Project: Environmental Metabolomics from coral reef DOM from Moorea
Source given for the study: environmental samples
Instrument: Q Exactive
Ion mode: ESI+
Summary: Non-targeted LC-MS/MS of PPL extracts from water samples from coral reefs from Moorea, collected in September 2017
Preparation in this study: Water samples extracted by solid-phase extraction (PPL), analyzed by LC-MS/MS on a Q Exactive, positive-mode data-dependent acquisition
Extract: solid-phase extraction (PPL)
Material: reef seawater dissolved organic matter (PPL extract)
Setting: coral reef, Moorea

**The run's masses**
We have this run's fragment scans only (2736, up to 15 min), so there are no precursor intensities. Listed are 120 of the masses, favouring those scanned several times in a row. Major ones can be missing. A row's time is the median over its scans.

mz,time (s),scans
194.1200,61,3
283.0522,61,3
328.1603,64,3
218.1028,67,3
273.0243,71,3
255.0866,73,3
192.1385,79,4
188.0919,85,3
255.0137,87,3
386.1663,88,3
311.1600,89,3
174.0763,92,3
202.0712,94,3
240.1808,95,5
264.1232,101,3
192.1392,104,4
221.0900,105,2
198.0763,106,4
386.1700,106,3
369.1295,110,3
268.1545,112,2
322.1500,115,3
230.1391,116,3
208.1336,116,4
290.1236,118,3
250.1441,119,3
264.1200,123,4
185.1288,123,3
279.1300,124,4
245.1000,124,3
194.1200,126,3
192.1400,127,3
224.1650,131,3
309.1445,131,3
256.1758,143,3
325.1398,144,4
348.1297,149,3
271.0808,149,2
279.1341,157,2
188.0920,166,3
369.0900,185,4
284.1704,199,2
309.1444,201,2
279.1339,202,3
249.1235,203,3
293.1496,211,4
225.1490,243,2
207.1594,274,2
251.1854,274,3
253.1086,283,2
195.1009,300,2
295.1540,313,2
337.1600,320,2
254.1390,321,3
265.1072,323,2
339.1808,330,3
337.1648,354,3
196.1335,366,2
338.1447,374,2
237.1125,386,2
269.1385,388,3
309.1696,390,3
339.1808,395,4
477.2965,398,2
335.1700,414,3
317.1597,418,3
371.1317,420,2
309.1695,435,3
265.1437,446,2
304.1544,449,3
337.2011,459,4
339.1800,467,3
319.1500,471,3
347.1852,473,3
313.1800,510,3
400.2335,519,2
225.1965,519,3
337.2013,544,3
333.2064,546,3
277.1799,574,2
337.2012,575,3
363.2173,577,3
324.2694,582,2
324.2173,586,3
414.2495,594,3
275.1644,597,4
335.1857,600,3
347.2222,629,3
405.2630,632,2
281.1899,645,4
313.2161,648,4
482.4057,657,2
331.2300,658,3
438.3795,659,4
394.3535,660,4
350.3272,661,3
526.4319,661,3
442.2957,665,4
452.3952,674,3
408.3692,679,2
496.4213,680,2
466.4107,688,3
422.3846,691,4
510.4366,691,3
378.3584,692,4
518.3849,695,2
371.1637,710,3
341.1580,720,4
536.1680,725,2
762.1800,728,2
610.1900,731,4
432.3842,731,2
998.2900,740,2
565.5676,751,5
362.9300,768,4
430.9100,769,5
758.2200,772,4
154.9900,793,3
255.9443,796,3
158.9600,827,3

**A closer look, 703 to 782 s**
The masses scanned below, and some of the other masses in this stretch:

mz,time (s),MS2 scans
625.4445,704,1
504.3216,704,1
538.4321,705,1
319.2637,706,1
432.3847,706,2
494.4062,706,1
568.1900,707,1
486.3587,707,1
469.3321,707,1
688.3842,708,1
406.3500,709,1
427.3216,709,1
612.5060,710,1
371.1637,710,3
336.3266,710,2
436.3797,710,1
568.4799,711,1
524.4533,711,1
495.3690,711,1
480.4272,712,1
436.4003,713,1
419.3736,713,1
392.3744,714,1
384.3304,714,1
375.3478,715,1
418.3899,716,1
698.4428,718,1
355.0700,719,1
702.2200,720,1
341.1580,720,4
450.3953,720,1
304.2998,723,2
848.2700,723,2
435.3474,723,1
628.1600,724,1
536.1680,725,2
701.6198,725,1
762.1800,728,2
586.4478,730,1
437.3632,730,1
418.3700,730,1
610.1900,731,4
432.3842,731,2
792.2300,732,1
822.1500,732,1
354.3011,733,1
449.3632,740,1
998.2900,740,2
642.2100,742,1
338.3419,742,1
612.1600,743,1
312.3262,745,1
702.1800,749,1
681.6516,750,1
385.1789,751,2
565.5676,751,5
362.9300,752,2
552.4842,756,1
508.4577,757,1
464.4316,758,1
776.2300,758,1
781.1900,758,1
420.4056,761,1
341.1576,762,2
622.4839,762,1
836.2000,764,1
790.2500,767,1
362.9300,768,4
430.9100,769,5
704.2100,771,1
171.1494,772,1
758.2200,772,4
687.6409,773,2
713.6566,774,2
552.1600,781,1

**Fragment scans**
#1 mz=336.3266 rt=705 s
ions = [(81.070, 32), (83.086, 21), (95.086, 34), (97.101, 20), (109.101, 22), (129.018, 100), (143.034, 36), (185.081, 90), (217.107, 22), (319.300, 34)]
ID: Tentative composition C22H42NO+.

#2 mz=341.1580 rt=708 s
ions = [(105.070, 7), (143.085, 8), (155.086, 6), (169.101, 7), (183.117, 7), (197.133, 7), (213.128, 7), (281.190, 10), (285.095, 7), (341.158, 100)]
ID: Neutral losses: C4H8 to 285.095. By mass alone: 169.101 C13H13+, 155.086 C12H11+, 143.085 C11H11+, 105.070 C8H9+. Ranked ion formulas (unconfirmed): C21H25O2S+ 0.48. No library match.

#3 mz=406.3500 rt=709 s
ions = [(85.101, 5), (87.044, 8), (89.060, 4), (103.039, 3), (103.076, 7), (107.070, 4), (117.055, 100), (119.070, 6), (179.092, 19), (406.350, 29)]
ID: By mass alone: 119.070 C5H11O3+, 117.055 C5H9O3+, 103.076 C5H11O2+, 87.044 C4H7O2+. Formula: undetermined. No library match.

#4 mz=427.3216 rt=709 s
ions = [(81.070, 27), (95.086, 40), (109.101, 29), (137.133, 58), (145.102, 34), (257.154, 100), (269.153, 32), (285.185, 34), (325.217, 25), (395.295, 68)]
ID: Tentative composition C28H43O3+.
Assigned peaks: 395.295 = C27H39O2+ loss of CH4O; 325.217 = C22H29O2+; 285.185 = C19H25O2+; 269.153 = C18H21O2+; 257.154 = C17H21O2+; 137.133 = C10H17+; 109.101 = C8H13+; 95.086 = C7H11+; 81.070 = C6H9+

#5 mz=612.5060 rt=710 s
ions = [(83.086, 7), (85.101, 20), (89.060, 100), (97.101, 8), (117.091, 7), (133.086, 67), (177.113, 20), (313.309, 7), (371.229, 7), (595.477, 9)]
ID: Tentatively CCCCCCCCCCCCCCCCOCCOCCOCCOCCOCCOCCOCCOCCO or a related isomer (C32H66O9, [M+NH4]+).
Assigned peaks: 595.477 = C32H67O9+ loss of NH3; 371.229 = C16H35O9+; 313.309 = C20H41O2+; 117.091 = C6H13O2+; 97.101 = C7H13+; 85.101 = C6H13+; 83.086 = C6H11+

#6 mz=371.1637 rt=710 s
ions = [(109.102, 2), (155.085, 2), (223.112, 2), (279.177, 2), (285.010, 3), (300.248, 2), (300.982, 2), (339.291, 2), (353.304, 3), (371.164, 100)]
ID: Reads as siloxane background ion. A better scan would help confirm this.

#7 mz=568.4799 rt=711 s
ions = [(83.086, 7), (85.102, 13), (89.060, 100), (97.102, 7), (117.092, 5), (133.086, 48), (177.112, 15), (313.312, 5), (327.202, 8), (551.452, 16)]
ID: Tentatively CCCCCCCCCCCCCCCCOCCOCCOCCOCCOCCOCCOCCO or a related isomer (C30H62O8, [M+NH4]+).
Assigned peaks: 551.452 = C30H63O8+ loss of NH3; 327.202 = C14H31O8+; 117.092 = C6H13O2+; 97.102 = C7H13+; 85.102 = C6H13+; 83.086 = C6H11+

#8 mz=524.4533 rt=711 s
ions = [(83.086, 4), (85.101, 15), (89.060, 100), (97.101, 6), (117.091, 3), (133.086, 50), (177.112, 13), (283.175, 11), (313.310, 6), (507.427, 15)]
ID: Tentatively CCCCCCCCCCCCCCCCOCCOCCOCCOCCOCCOCCO or a related isomer (C28H58O7, [M+NH4]+).
Assigned peaks: 507.427 = C28H59O7+ loss of NH3; 283.175 = C12H27O7+; 97.101 = C7H13+; 85.101 = C6H13+

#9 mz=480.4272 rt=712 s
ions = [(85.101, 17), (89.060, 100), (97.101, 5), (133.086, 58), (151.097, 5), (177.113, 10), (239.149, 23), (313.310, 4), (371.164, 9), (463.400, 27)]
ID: Tentatively 2-[2-[2-[2-(2-hexadecoxyethoxy)ethoxy]ethoxy]ethoxy]ethanol, CCCCCCCCCCCCCCCCOCCOCCOCCOCCOCCO or a related isomer (C26H54O6, [M+NH4]+).
Assigned peaks: 463.400 = C26H55O6+ loss of NH3; 239.149 = C10H23O6+; 151.097 = C6H15O4+; 97.101 = C7H13+; 85.101 = C6H13+

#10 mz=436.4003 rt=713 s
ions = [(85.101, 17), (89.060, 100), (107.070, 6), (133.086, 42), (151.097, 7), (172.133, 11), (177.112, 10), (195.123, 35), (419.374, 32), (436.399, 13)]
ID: Likely 2-[2-[2-(2-hexadecoxyethoxy)ethoxy]ethoxy]ethanol, CCCCCCCCCCCCCCCCOCCOCCOCCOCCO or a close isomer (C24H50O5, [M+NH4]+).
Assigned peaks: 436.399 = C24H54NO5+ (precursor); 419.374 = C24H51O5+ loss of NH3; 195.123 = C8H19O5+; 172.133 = C9H18NO2+; 151.097 = C6H15O4+; 107.070 = C4H11O3+; 85.101 = C6H13+

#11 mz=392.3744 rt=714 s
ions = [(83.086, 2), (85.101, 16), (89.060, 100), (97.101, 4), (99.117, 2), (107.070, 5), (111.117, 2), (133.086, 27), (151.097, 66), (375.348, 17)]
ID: Likely 2-[2-(2-hexadecoxyethoxy)ethoxy]ethanol, CCCCCCCCCCCCCCCCOCCOCCOCCO or a close isomer (C22H46O4, [M+NH4]+). Likely class: Organooxygen compounds.
Assigned peaks: 375.348 = C22H47O4+ loss of NH3; 151.097 = C6H15O4+; 107.070 = C4H11O3+; 85.101 = C6H13+

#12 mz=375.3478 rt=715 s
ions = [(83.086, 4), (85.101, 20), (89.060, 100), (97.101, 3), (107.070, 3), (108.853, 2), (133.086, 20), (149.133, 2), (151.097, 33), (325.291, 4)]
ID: Appears at about the same time as scan 11, and the two masses fit one molecule, C22H46O4, as [M+NH4]+ there and [M+H]+ here. Likely 2-[2-(2-hexadecoxyethoxy)ethoxy]ethanol, CCCCCCCCCCCCCCCCOCCOCCOCCO or a close isomer (C22H46O4, [M+H]+). Likely class: Organooxygen compounds.
Assigned peaks: 151.097 = C6H15O4+; 85.101 = C6H13+

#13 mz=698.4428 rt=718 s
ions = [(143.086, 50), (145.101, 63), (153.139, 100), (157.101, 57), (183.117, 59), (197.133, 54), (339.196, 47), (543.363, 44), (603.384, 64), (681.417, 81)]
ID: Neutral losses: NH3 to 681.417. By mass alone: 157.101 C12H13+, 153.139 C9H17N2+, 143.086 C11H11+. Ranked ion formulas (unconfirmed): C32H64N3O13+ 0.34; C36H64N3O8S+ 0.16. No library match.

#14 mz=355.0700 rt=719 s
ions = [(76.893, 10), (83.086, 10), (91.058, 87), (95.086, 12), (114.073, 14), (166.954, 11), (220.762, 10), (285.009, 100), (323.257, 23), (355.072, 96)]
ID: By mass alone: 95.086 C7H11+, 83.086 C6H11+. Formula: undetermined. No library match.

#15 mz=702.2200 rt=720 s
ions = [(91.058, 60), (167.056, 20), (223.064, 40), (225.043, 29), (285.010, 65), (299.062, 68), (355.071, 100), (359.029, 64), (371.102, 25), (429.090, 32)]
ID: Reads as siloxane background ion.

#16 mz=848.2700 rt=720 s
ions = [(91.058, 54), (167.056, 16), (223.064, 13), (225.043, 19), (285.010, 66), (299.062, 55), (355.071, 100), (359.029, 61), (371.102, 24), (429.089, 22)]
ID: Reads as siloxane background ion.

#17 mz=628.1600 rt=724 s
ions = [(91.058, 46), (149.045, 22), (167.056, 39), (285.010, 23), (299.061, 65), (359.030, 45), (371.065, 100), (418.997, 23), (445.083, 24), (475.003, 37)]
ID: Reads as siloxane background ion.

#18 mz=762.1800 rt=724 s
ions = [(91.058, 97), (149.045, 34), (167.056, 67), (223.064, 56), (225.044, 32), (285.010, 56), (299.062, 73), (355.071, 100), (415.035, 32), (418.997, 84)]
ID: Reads as siloxane background ion.

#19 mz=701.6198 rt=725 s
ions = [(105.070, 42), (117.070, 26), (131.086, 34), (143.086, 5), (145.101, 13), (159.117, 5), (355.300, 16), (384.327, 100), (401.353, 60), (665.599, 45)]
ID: Tentatively CCCCCCC(O)CCCCCCCCCCC(=O)NCc1cccc(CNC(=O)CCCCCCCCCCC(O)CCCCCC)c1 or a related isomer (C44H80N2O4, [M+H]+).
Assigned peaks: 665.599 = C44H77N2O2+ loss of 2 H2O; 401.353 = C26H45N2O+; 384.327 = C26H42NO+; 355.300 = C25H39O+; 159.117 = C12H15+; 143.086 = C11H11+; 117.070 = C9H9+; 105.070 = C8H9+

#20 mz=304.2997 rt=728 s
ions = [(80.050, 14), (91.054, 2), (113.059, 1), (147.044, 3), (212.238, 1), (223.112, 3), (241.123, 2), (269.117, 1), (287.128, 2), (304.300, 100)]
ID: Composition C21H38N+; not identified further. A better scan would help confirm this.
Assigned peaks: 304.300 = C21H38N+ (precursor); 212.238 = C14H30N+ loss of C7H8; 91.054 = C7H7+; 80.050 = C5H6N+

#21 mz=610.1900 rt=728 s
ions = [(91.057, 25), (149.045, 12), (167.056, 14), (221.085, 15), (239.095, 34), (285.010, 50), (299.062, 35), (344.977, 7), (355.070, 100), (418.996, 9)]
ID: Reads as siloxane background ion.

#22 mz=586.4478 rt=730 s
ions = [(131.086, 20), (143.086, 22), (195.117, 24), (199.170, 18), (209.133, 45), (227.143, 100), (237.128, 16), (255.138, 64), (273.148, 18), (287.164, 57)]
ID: Tentative composition C36H60NO5+.
Assigned peaks: 287.164 = C18H23O3+; 273.148 = C17H21O3+; 255.138 = C17H19O2+; 237.128 = C17H17O+; 227.143 = C16H19O+; 209.133 = C16H17+; 199.170 = C12H23O2+; 195.117 = C15H15+; 143.086 = C11H11+

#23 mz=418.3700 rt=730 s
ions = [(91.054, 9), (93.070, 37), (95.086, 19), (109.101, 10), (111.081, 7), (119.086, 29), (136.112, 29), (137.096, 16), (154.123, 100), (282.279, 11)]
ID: Tentative composition C27H48NO2+.
Assigned peaks: 282.279 = C18H36NO+; 154.123 = C9H16NO+; 137.096 = C9H13O+; 136.112 = C9H14N+; 119.086 = C9H11+; 111.081 = C7H11O+; 109.101 = C8H13+; 95.086 = C7H11+; 93.070 = C7H9+; 91.054 = C7H7+

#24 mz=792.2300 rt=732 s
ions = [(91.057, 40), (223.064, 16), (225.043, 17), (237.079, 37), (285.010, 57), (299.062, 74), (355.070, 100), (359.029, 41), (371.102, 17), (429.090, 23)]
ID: Reads as siloxane background ion.

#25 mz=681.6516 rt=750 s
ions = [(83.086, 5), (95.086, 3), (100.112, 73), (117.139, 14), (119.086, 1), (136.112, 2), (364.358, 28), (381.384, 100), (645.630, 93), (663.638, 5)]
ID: Tentatively CCCCCCC(O)CCCCCCCCCCC(=O)NCCCCCCNC(=O)CCCCCCCCCCC(O)CCCCCC or a related isomer (C42H84N2O4, [M+H]+).
Assigned peaks: 645.630 = C42H81N2O2+ loss of 2 H2O; 381.384 = C24H49N2O+; 364.358 = C24H46NO+; 117.139 = C6H17N2+; 100.112 = C6H14N+; 83.086 = C6H11+

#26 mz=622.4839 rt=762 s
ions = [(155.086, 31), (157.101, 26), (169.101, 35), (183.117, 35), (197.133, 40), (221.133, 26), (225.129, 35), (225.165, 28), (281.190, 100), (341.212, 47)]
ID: Ranked ion formulas (unconfirmed): C40H64NO4+ 0.87. Assuming C40H64NO4+: fragment formulas: 341.212 C22H29O3+, 281.190 C20H25O+, 225.165 C17H21+, 221.133 C17H17+, 197.133 C15H17+, 183.117 C14H15+, 169.101 C13H13+, 157.101 C12H13+, 155.086 C12H11+. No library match.

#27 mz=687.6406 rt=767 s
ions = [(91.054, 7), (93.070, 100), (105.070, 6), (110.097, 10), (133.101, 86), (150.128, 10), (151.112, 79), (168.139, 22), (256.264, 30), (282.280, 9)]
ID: Ranked ion formulas (unconfirmed): C44H83N2O3+ 0.65. The first would be C44H82N2O3 as [M+H]+. Assuming C44H83N2O3+: assigned product ions: 282.280 C18H36NO+, 256.264 C16H34NO+, 168.139 C10H18NO+, 151.112 C10H15O+, 150.128 C10H16N+, 133.101 C10H13+, 110.097 C7H12N+, 105.070 C8H9+, 93.070 C7H9+, 91.054 C7H7+. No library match.

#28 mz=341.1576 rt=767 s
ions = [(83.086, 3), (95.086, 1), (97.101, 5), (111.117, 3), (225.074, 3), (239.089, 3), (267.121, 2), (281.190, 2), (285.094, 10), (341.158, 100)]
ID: Ion C15H26NaO7+, likely [M+Na]+ of C15H26O7; structure open. A better scan would help confirm this.
Assigned peaks: 341.158 = C15H26NaO7+ (precursor); 285.094 = C11H18NaO7+ loss of C4H8; 267.121 = C12H20NaO5+ loss of C3H6O2; 239.089 = C10H16NaO5+; 225.074 = C9H14NaO5+; 111.117 = C8H15+; 97.101 = C7H13+; 95.086 = C7H11+; 83.086 = C6H11+

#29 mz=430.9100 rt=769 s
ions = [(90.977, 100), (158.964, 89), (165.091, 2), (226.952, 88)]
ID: Reads as salt cluster ion.

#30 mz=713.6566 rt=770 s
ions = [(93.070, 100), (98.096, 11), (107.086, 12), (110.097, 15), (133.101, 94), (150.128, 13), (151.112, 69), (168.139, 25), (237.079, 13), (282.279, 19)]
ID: Ranked ion formulas (unconfirmed): C46H85N2O3+ 0.65. The first would be C46H84N2O3 as [M+H]+. Assuming C46H85N2O3+: peaks explained: 282.279 C18H36NO+, 168.139 C10H18NO+, 151.112 C10H15O+, 150.128 C10H16N+, 133.101 C10H13+, 110.097 C7H12N+, 107.086 C8H11+, 98.096 C6H12N+, 93.070 C7H9+. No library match.

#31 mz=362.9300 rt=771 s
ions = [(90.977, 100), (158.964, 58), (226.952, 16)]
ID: Reads as salt cluster ion.

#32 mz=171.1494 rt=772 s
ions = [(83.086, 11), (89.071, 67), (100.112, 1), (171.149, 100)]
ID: Ion C9H19N2O+, likely [M+H]+ of C9H18N2O; structure open.
Assigned peaks: 171.149 = C9H19N2O+ (precursor); 89.071 = C3H9N2O+ loss of C6H10; 83.086 = C6H11+ loss of C3H8N2O
Candidates for C9H18N2O [M+H]+, with the chance of each: 2-amino-N-cyclohexylpropanamide, CC(N)C(=O)NC1CCCCC1, p=0.08; 2-(methylamino)-N-(1-methylcyclopentyl)acetamide, CNCC(=O)NC1(C)CCCC1, p=0.04; 1-Cyclohexyl-3-ethylurea, CCNC(=O)NC1CCCCC1, p=0.04; something else, p=0.84

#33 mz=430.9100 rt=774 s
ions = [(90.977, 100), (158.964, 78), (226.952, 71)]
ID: Reads as salt cluster ion.

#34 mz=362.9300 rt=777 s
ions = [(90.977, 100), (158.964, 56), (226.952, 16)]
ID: Reads as salt cluster ion.

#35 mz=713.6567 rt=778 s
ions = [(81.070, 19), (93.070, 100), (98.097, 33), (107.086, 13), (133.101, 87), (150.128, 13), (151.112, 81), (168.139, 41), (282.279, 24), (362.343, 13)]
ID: Ranked ion formulas (unconfirmed): C46H85N2O3+ 0.60. The first would be C46H84N2O3 as [M+H]+. Assuming C46H85N2O3+: assigned ions: 362.343 C24H44NO+, 282.279 C18H36NO+, 168.139 C10H18NO+, 151.112 C10H15O+, 150.128 C10H16N+, 133.101 C10H13+, 107.086 C8H11+, 98.097 C6H12N+, 93.070 C7H9+, 81.070 C6H9+. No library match.

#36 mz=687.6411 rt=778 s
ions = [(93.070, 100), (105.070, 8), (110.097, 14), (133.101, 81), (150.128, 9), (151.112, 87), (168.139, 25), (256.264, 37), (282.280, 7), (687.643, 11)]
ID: Tentative composition C42H84N2NaO3+. Another ion of the same compound would help confirm this.
Assigned peaks: 687.643 = C42H84N2NaO3+ (precursor); 282.280 = C18H36NO+; 256.264 = C16H34NO+; 168.139 = C10H18NO+; 151.112 = C10H15O+; 150.128 = C10H16N+; 133.101 = C10H13+; 110.097 = C7H12N+; 105.070 = C8H9+; 93.070 = C7H9+

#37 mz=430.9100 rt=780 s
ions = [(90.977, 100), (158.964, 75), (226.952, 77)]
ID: Reads as salt cluster ion.

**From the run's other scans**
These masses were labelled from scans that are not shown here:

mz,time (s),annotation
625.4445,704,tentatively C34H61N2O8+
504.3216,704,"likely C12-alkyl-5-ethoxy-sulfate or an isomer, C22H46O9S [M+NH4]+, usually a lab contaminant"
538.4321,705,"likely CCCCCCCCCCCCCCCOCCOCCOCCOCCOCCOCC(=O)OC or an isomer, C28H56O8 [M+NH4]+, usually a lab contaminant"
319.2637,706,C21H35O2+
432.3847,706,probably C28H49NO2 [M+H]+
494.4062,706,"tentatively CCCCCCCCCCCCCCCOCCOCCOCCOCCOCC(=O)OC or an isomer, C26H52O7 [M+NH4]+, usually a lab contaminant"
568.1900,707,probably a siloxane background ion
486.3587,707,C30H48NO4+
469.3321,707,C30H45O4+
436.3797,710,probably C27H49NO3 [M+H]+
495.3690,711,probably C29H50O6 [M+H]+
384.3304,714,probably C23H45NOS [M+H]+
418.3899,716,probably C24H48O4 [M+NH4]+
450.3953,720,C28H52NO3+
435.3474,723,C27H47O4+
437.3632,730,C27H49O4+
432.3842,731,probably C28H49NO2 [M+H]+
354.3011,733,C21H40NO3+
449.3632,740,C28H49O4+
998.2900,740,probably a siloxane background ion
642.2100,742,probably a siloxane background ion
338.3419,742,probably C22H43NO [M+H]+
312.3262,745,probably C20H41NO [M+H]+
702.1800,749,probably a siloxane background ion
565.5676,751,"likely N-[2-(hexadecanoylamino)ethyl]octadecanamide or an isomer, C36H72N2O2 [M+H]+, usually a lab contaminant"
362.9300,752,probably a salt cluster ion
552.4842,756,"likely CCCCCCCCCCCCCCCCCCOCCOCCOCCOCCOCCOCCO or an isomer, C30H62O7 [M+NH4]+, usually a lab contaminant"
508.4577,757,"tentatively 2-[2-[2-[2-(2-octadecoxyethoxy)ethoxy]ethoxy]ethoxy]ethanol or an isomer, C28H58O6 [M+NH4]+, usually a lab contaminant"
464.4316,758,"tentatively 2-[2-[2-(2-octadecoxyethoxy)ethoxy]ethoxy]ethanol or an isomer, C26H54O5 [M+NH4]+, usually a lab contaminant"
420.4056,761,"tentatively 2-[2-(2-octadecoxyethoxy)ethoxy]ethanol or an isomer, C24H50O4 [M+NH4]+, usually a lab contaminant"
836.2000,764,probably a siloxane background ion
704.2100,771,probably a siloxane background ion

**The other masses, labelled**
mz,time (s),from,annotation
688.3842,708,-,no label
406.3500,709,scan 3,no label
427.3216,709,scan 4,tentatively C28H43O3+
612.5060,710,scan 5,"tentatively CCCCCCCCCCCCCCCCOCCOCCOCCOCCOCCOCCOCCOCCO or an isomer, C32H66O9 [M+NH4]+, usually a lab contaminant"
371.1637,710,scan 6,probably a siloxane background ion
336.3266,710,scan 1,tentatively C22H42NO+
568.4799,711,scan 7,"tentatively CCCCCCCCCCCCCCCCOCCOCCOCCOCCOCCOCCOCCO or an isomer, C30H62O8 [M+NH4]+, usually a lab contaminant"
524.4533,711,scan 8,"tentatively CCCCCCCCCCCCCCCCOCCOCCOCCOCCOCCOCCO or an isomer, C28H58O7 [M+NH4]+, usually a lab contaminant"
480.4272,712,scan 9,"tentatively 2-[2-[2-[2-(2-hexadecoxyethoxy)ethoxy]ethoxy]ethoxy]ethanol or an isomer, C26H54O6 [M+NH4]+, usually a lab contaminant"
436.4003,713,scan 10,"likely 2-[2-[2-(2-hexadecoxyethoxy)ethoxy]ethoxy]ethanol or an isomer, C24H50O5 [M+NH4]+, usually a lab contaminant"
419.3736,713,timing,"probably [M+H]+ of the molecule that gives 436.4003 (C24H50O5), usually a lab contaminant"
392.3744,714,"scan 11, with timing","probably [M+NH4]+ of the molecule that gives 375.3478 (likely 2-[2-(2-hexadecoxyethoxy)ethoxy]ethanol or an isomer), usually a lab contaminant"
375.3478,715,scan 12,"likely 2-[2-(2-hexadecoxyethoxy)ethoxy]ethanol or an isomer, C22H46O4 [M+H]+, usually a lab contaminant"
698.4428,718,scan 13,no label
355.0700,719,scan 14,no label
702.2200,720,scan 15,probably a siloxane background ion
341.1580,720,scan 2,no label
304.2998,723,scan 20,probably C21H38N+
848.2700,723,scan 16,probably a siloxane background ion
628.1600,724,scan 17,probably a siloxane background ion
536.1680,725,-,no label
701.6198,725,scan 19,"tentatively CCCCCCC(O)CCCCCCCCCCC(=O)NCc1cccc(CNC(=O)CCCCCCCCCCC(O)CCCCCC)c1 or an isomer, C44H80N2O4 [M+H]+, usually a lab contaminant"
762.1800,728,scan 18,probably a siloxane background ion
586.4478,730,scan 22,tentatively C36H60NO5+
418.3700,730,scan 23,tentatively C27H48NO2+
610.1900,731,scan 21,probably a siloxane background ion
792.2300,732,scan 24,probably a siloxane background ion
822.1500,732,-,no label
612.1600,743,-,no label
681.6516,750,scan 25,"tentatively CCCCCCC(O)CCCCCCCCCCC(=O)NCCCCCCNC(=O)CCCCCCCCCCC(O)CCCCCC or an isomer, C42H84N2O4 [M+H]+, usually a lab contaminant"
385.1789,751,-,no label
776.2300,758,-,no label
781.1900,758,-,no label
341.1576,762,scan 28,probably C15H26O7 [M+Na]+
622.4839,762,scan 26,no label
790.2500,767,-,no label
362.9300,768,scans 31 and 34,probably a salt cluster ion
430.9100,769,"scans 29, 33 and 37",probably a salt cluster ion
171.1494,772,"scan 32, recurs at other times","probably C9H18N2O [M+H]+ (perhaps background, or a peak's tail)"
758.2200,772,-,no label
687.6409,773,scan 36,tentatively C42H84N2NaO3+
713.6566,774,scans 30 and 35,no label
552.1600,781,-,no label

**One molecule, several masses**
- At 713 s, 2 masses probably come from one molecule, likely 2-[2-[2-(2-hexadecoxyethoxy)ethoxy]ethoxy]ethanol or an isomer (C24H50O5), usually a lab contaminant: 436.4003 [M+NH4]+ and 419.3736 [M+H]+.
- At 715 s, 2 masses probably come from one molecule, likely 2-[2-(2-hexadecoxyethoxy)ethoxy]ethanol or an isomer (C22H46O4), usually a lab contaminant: 375.3478 [M+H]+ and 392.3744 [M+NH4]+.